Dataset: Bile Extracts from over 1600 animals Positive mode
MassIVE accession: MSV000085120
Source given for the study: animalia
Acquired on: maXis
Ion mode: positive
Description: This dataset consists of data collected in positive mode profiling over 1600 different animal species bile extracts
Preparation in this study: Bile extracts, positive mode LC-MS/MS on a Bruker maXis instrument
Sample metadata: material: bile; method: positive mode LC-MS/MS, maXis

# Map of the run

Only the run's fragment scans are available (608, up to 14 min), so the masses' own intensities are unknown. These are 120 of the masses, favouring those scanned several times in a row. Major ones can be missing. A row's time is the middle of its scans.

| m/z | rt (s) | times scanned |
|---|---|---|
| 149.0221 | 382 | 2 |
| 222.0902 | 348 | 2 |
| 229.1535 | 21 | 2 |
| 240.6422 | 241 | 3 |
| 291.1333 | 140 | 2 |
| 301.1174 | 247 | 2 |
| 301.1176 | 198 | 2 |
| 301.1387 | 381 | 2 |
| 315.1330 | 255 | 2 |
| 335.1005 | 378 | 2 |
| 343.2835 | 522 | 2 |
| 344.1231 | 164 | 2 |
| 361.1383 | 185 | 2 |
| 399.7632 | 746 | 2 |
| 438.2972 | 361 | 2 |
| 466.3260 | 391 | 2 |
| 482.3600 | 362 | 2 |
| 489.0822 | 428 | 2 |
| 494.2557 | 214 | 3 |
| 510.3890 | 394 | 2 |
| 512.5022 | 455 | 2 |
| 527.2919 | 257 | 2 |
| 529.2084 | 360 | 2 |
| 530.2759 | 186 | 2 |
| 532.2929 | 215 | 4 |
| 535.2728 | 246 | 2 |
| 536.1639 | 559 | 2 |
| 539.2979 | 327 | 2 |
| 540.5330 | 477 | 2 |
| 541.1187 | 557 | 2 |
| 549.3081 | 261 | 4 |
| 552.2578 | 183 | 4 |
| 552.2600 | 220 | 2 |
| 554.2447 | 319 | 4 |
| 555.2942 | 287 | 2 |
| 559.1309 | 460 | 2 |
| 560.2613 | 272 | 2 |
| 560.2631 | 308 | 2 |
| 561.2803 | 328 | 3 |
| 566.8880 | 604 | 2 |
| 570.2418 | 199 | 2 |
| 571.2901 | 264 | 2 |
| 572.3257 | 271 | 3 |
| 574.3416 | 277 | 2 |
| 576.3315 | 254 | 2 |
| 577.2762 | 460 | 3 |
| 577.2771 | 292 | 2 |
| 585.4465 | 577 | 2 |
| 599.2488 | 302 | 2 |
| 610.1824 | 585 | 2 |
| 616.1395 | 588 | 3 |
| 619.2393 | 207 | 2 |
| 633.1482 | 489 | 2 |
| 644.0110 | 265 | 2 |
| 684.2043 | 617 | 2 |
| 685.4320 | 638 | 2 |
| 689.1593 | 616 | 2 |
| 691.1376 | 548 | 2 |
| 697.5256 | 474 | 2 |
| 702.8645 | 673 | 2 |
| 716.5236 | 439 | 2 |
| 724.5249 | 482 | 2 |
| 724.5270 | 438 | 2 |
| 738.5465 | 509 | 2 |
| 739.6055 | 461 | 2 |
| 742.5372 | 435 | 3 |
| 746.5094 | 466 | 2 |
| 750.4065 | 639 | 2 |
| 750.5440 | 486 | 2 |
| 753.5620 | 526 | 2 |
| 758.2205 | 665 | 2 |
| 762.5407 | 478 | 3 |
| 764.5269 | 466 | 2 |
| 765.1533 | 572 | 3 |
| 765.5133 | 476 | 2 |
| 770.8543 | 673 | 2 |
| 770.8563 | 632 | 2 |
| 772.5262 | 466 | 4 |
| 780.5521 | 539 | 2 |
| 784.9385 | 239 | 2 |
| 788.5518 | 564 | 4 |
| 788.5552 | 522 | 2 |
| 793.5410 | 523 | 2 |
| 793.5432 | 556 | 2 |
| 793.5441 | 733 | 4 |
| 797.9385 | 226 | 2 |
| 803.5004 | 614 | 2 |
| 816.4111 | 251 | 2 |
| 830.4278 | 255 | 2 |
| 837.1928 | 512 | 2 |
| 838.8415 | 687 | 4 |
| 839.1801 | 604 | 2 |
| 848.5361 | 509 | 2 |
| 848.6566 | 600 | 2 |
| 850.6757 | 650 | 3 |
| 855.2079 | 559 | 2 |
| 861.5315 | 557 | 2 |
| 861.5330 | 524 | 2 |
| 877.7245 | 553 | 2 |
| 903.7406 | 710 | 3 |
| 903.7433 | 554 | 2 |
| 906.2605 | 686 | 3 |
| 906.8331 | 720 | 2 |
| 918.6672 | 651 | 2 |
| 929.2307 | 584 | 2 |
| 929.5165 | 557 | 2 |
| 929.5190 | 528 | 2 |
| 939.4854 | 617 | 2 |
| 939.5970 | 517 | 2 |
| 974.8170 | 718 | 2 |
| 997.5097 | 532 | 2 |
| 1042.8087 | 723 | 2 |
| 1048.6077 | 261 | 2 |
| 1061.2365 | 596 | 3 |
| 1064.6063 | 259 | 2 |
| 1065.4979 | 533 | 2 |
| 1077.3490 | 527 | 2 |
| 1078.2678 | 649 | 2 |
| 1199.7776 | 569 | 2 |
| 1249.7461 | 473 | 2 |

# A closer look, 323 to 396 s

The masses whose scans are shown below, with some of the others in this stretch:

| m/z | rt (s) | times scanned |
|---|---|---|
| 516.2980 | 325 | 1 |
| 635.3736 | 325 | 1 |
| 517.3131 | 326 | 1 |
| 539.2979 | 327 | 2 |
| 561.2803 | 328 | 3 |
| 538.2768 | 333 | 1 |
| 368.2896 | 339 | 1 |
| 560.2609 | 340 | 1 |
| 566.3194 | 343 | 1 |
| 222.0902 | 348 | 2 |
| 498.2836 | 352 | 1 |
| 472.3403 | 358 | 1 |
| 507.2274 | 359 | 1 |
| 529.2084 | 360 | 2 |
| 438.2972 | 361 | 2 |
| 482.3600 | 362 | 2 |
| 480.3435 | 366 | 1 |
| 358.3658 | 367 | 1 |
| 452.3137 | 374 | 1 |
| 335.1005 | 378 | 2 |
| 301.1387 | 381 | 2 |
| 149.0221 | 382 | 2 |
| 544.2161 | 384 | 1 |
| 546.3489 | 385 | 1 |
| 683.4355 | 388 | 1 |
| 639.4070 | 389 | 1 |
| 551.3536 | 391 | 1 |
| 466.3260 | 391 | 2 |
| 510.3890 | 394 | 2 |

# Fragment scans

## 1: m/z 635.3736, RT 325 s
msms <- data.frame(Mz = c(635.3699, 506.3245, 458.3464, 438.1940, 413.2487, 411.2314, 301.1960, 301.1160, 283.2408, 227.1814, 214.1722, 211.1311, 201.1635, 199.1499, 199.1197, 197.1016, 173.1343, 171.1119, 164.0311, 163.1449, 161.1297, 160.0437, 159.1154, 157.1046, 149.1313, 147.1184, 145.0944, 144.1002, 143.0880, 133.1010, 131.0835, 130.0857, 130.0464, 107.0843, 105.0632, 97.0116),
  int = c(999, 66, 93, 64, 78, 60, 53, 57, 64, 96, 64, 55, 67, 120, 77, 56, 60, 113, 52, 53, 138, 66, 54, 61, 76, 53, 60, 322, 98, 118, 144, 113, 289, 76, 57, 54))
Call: Best ion formula, uncertain: C33H56NaO10+. This scan alone may not settle the call.

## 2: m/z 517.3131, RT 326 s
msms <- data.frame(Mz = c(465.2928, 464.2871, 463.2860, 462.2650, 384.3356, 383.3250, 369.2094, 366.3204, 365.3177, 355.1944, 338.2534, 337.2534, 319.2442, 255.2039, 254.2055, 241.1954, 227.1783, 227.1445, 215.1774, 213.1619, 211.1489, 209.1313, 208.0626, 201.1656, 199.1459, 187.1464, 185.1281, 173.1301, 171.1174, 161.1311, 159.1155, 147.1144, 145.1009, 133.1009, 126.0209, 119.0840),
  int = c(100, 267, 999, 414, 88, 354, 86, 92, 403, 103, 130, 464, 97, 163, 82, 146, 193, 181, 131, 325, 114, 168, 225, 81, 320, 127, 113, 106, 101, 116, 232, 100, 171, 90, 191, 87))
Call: Low-mass fragments fit 161.1311 C12H17+, 159.1155 C12H15+, 145.1009 C11H13+, 133.1009 C10H13+.

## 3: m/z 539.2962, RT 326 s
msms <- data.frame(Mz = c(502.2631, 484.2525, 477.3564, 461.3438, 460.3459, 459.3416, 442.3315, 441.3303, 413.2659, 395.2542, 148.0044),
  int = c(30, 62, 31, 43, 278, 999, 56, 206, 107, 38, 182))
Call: Ion C27H48NaO7S+, likely [M+Na]+ of C27H48O7S; structure open.
Fragment ions:
  m/z 459.3416 C27H48NaO4+
  m/z 441.3303 C27H46NaO3+

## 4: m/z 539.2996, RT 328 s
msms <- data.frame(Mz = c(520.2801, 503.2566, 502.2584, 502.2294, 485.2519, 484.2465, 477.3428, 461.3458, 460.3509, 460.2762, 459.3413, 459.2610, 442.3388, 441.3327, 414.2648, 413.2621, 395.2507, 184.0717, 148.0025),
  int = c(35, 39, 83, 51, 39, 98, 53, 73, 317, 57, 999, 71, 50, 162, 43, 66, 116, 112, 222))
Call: Ion C27H48NaO7S+, likely [M+Na]+ of C27H48O7S; structure open.
Fragment ions:
  m/z 459.3413 C27H48NaO4+
  m/z 441.3327 C27H46NaO3+

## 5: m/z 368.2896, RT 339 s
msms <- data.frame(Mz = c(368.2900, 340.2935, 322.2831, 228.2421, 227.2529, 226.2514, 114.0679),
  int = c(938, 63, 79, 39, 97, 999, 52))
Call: Formula candidates: C20H38N3O3+, score 0.72. If right, neutral C20H37N3O3, [M+H]+. If C20H38N3O3+: peaks explained: 340.2935 C19H38N3O2+, 322.2831 C19H36N3O+, 226.2514 C15H32N+.

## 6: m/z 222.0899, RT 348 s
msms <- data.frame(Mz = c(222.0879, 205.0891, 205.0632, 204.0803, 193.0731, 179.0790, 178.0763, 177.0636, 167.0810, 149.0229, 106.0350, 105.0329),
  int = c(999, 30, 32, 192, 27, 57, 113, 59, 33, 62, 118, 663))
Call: Formula candidates: C15H12NO+, score 0.94. If right, neutral C15H11NO, [M+H]+. If C15H12NO+: assigned ions: 205.0632 C15H9O+, 204.0803 C15H10N+, 105.0329 C7H5O+.

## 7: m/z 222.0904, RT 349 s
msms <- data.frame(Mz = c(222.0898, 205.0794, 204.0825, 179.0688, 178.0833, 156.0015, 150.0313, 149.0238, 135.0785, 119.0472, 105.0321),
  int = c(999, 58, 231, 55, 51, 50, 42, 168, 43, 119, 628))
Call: Ion formula C15H12NO+; adduct and structure open. This scan alone may not settle the call.
Fragment ions:
  m/z 222.0898 C15H12NO+ precursor
  m/z 105.0321 C7H5O+

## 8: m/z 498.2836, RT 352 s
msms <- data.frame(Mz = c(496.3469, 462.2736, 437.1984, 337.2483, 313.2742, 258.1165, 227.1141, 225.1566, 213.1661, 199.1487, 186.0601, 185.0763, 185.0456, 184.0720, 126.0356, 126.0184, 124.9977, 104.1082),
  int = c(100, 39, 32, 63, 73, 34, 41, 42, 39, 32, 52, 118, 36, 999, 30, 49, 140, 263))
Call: Best ion formula, uncertain: C22H45NO9P+. This spectrum alone may not be enough to confirm it.
Fragment ions:
  m/z 337.2483 C17H38O4P+
  m/z 313.2742 C19H37O3+
  m/z 184.0720 C5H15NO4P+
  m/z 126.0184 C5H4NO3+

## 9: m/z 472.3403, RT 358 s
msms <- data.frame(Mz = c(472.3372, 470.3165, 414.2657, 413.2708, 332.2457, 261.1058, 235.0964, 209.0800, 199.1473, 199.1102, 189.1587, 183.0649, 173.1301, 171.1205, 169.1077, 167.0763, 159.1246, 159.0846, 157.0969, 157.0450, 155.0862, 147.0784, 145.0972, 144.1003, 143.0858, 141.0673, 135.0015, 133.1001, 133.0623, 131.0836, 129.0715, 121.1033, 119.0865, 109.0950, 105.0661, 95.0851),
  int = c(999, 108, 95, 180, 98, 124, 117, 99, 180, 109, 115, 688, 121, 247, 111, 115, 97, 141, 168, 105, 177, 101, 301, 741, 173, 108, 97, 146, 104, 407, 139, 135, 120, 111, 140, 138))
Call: Best ion formula, uncertain: C29H46NO4+. This scan alone may not settle the call.

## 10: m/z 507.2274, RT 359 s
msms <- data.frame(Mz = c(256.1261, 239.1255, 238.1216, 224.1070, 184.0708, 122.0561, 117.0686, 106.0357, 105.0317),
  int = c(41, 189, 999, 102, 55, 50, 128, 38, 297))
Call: Asperphenamate, C32H30N2O4, [M+H]+, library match (level 2). SMILES O=C(NC(COC(=O)C(Cc1ccccc1)NC(=O)c1ccccc1)Cc1ccccc1)c1ccccc1.
Fragment ions:
  m/z 238.1216 C16H16NO+ from *CC(Cc1ccccc1)NC(=O)c1ccccc1
  m/z 224.1070 C15H14NO+ from *C(Cc1ccccc1)NC(=O)c1ccccc1
  m/z 117.0686 C9H9+

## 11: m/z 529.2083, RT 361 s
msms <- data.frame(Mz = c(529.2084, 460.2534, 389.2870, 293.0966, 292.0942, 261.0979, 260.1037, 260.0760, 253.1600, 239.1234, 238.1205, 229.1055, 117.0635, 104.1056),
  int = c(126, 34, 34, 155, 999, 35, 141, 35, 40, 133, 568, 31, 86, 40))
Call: Comes out with scan 10, and together they fit one molecule, C32H30N2O4, as [M+H]+ there and [M+Na]+ here. [M+Na]+ of C32H30N2O4; best candidate, uncertain: Asperphenamate, O=C(NC(COC(=O)C(Cc1ccccc1)NC(=O)c1ccccc1)Cc1ccccc1)c1ccccc1.
Fragment ions:
  m/z 529.2084 C32H30N2NaO4+ precursor
  m/z 260.1037 C16H15NNaO+
  m/z 104.1056 C5H14NO+
Chance of each structure for C32H30N2O4 [M+Na]+:
  Asperphenamate, O=C(NC(COC(=O)C(Cc1ccccc1)NC(=O)c1ccccc1)Cc1ccccc1)c1ccccc1 (0.62)
  (1-benzamido-1-phenylpropyl) 2-benzamido-2-phenylpropanoate, CCC(NC(=O)c1ccccc1)(OC(=O)C(C)(NC(=O)c1ccccc1)c1ccccc1)c1ccccc1 (0.05)
  other (0.33)

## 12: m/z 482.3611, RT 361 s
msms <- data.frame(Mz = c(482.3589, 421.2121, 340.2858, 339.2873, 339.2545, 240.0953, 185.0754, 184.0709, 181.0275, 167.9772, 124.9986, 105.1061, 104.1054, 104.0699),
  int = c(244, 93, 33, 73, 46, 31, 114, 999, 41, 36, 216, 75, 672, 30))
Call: Ion formula C24H53NO6P+; adduct and structure open. Much of the strong signal is not assigned to this ion.

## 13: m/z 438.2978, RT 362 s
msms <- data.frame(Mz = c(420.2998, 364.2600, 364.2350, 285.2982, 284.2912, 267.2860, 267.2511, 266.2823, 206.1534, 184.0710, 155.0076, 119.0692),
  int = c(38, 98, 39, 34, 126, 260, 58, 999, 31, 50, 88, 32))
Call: Tentatively the lipid LPE O-16:1 (C21H44NO6P, [M+H]+). This scan alone may not settle the call.
Fragment ions:
  m/z 364.2600 C18H39NO4P+
  m/z 266.2823 C18H36N+

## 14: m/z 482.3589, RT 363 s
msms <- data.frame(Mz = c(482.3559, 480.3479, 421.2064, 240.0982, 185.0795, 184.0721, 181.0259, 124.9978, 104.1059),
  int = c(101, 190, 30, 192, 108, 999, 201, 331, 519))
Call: Likely the lipid LPC O-16:0 (C24H52NO6P, [M+H]+).
Fragment ions:
  m/z 482.3559 C24H53NO6P+ precursor
  m/z 240.0982 C8H19NO5P+
  m/z 184.0721 C5H15NO4P+
  m/z 181.0259 C5H10O5P+
  m/z 104.1059 C5H14NO+

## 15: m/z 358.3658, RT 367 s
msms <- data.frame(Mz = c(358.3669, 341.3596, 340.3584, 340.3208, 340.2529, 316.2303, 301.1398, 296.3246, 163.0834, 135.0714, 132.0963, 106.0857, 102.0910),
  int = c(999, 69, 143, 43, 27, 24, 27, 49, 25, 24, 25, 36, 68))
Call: Ion formula C22H48NO2+; adduct and structure open.

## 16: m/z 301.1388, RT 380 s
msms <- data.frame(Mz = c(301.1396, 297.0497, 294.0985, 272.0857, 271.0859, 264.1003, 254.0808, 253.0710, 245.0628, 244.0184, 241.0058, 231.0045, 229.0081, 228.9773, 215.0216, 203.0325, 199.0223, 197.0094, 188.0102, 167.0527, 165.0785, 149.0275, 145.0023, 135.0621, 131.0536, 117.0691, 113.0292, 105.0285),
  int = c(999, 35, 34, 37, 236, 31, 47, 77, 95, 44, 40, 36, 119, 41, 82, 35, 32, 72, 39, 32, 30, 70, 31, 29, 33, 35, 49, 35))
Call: Best ion formula, uncertain: C16H22NaO4+. This scan alone may not settle the call.

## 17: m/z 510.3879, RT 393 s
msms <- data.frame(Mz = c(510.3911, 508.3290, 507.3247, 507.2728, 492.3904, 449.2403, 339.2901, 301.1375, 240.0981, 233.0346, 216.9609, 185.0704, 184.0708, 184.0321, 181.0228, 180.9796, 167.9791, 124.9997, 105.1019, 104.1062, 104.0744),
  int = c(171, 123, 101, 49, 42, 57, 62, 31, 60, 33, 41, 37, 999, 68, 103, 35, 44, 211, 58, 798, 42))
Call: Ion formula C26H57NO6P+; adduct and structure open. This scan alone may not settle the call. Much of the strong signal is not assigned to this ion.

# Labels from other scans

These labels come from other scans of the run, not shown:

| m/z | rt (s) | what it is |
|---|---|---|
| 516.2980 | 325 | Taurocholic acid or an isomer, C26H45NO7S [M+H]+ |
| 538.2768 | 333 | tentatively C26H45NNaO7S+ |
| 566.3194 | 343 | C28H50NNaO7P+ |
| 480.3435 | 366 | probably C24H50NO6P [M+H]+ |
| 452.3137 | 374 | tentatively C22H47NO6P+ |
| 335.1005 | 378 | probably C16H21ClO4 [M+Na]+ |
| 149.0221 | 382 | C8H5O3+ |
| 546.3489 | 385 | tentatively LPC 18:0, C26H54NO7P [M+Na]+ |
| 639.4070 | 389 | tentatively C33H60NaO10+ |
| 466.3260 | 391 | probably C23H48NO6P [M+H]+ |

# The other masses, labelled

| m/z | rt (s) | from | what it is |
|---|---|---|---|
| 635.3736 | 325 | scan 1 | tentatively C33H56NaO10+ |
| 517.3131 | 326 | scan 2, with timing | probably [M+H]+ of the molecule that gives 539.2979 (C27H48O7S) |
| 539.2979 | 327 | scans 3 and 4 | probably C27H48O7S [M+Na]+ |
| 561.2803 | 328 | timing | probably [M+2Na-H]+ of the molecule that gives 539.2979 (C27H48O7S) |
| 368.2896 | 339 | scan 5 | unassigned |
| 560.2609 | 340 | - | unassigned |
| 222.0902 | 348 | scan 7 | probably C15H12NO+ |
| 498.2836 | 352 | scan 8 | tentatively C22H45NO9P+ |
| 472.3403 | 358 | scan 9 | tentatively C29H46NO4+ |
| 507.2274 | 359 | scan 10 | putatively Asperphenamate, C32H30N2O4 [M+H]+ |
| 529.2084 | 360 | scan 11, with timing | probably [M+Na]+ of the molecule that gives 507.2274 (putatively Asperphenamate) |
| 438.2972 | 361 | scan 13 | tentatively LPE O-16:1, C21H44NO6P [M+H]+ |
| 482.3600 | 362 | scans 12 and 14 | likely LPC O-16:0, C24H52NO6P [M+H]+ |
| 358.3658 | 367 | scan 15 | probably C22H48NO2+ |
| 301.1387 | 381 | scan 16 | tentatively C16H22NaO4+ |
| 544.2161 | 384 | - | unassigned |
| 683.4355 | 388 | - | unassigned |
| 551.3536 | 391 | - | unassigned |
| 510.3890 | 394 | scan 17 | probably C26H57NO6P+ (the spectrum may be mixed) |

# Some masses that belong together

- At 327 s, 3 masses probably come from one molecule, C27H48O7S: 539.2979 [M+Na]+, 517.3131 [M+H]+ and 561.2803 [M+2Na-H]+.
- At 359 s, 2 masses probably come from one molecule, putatively Asperphenamate (C32H30N2O4): 507.2274 [M+H]+ and 529.2084 [M+Na]+.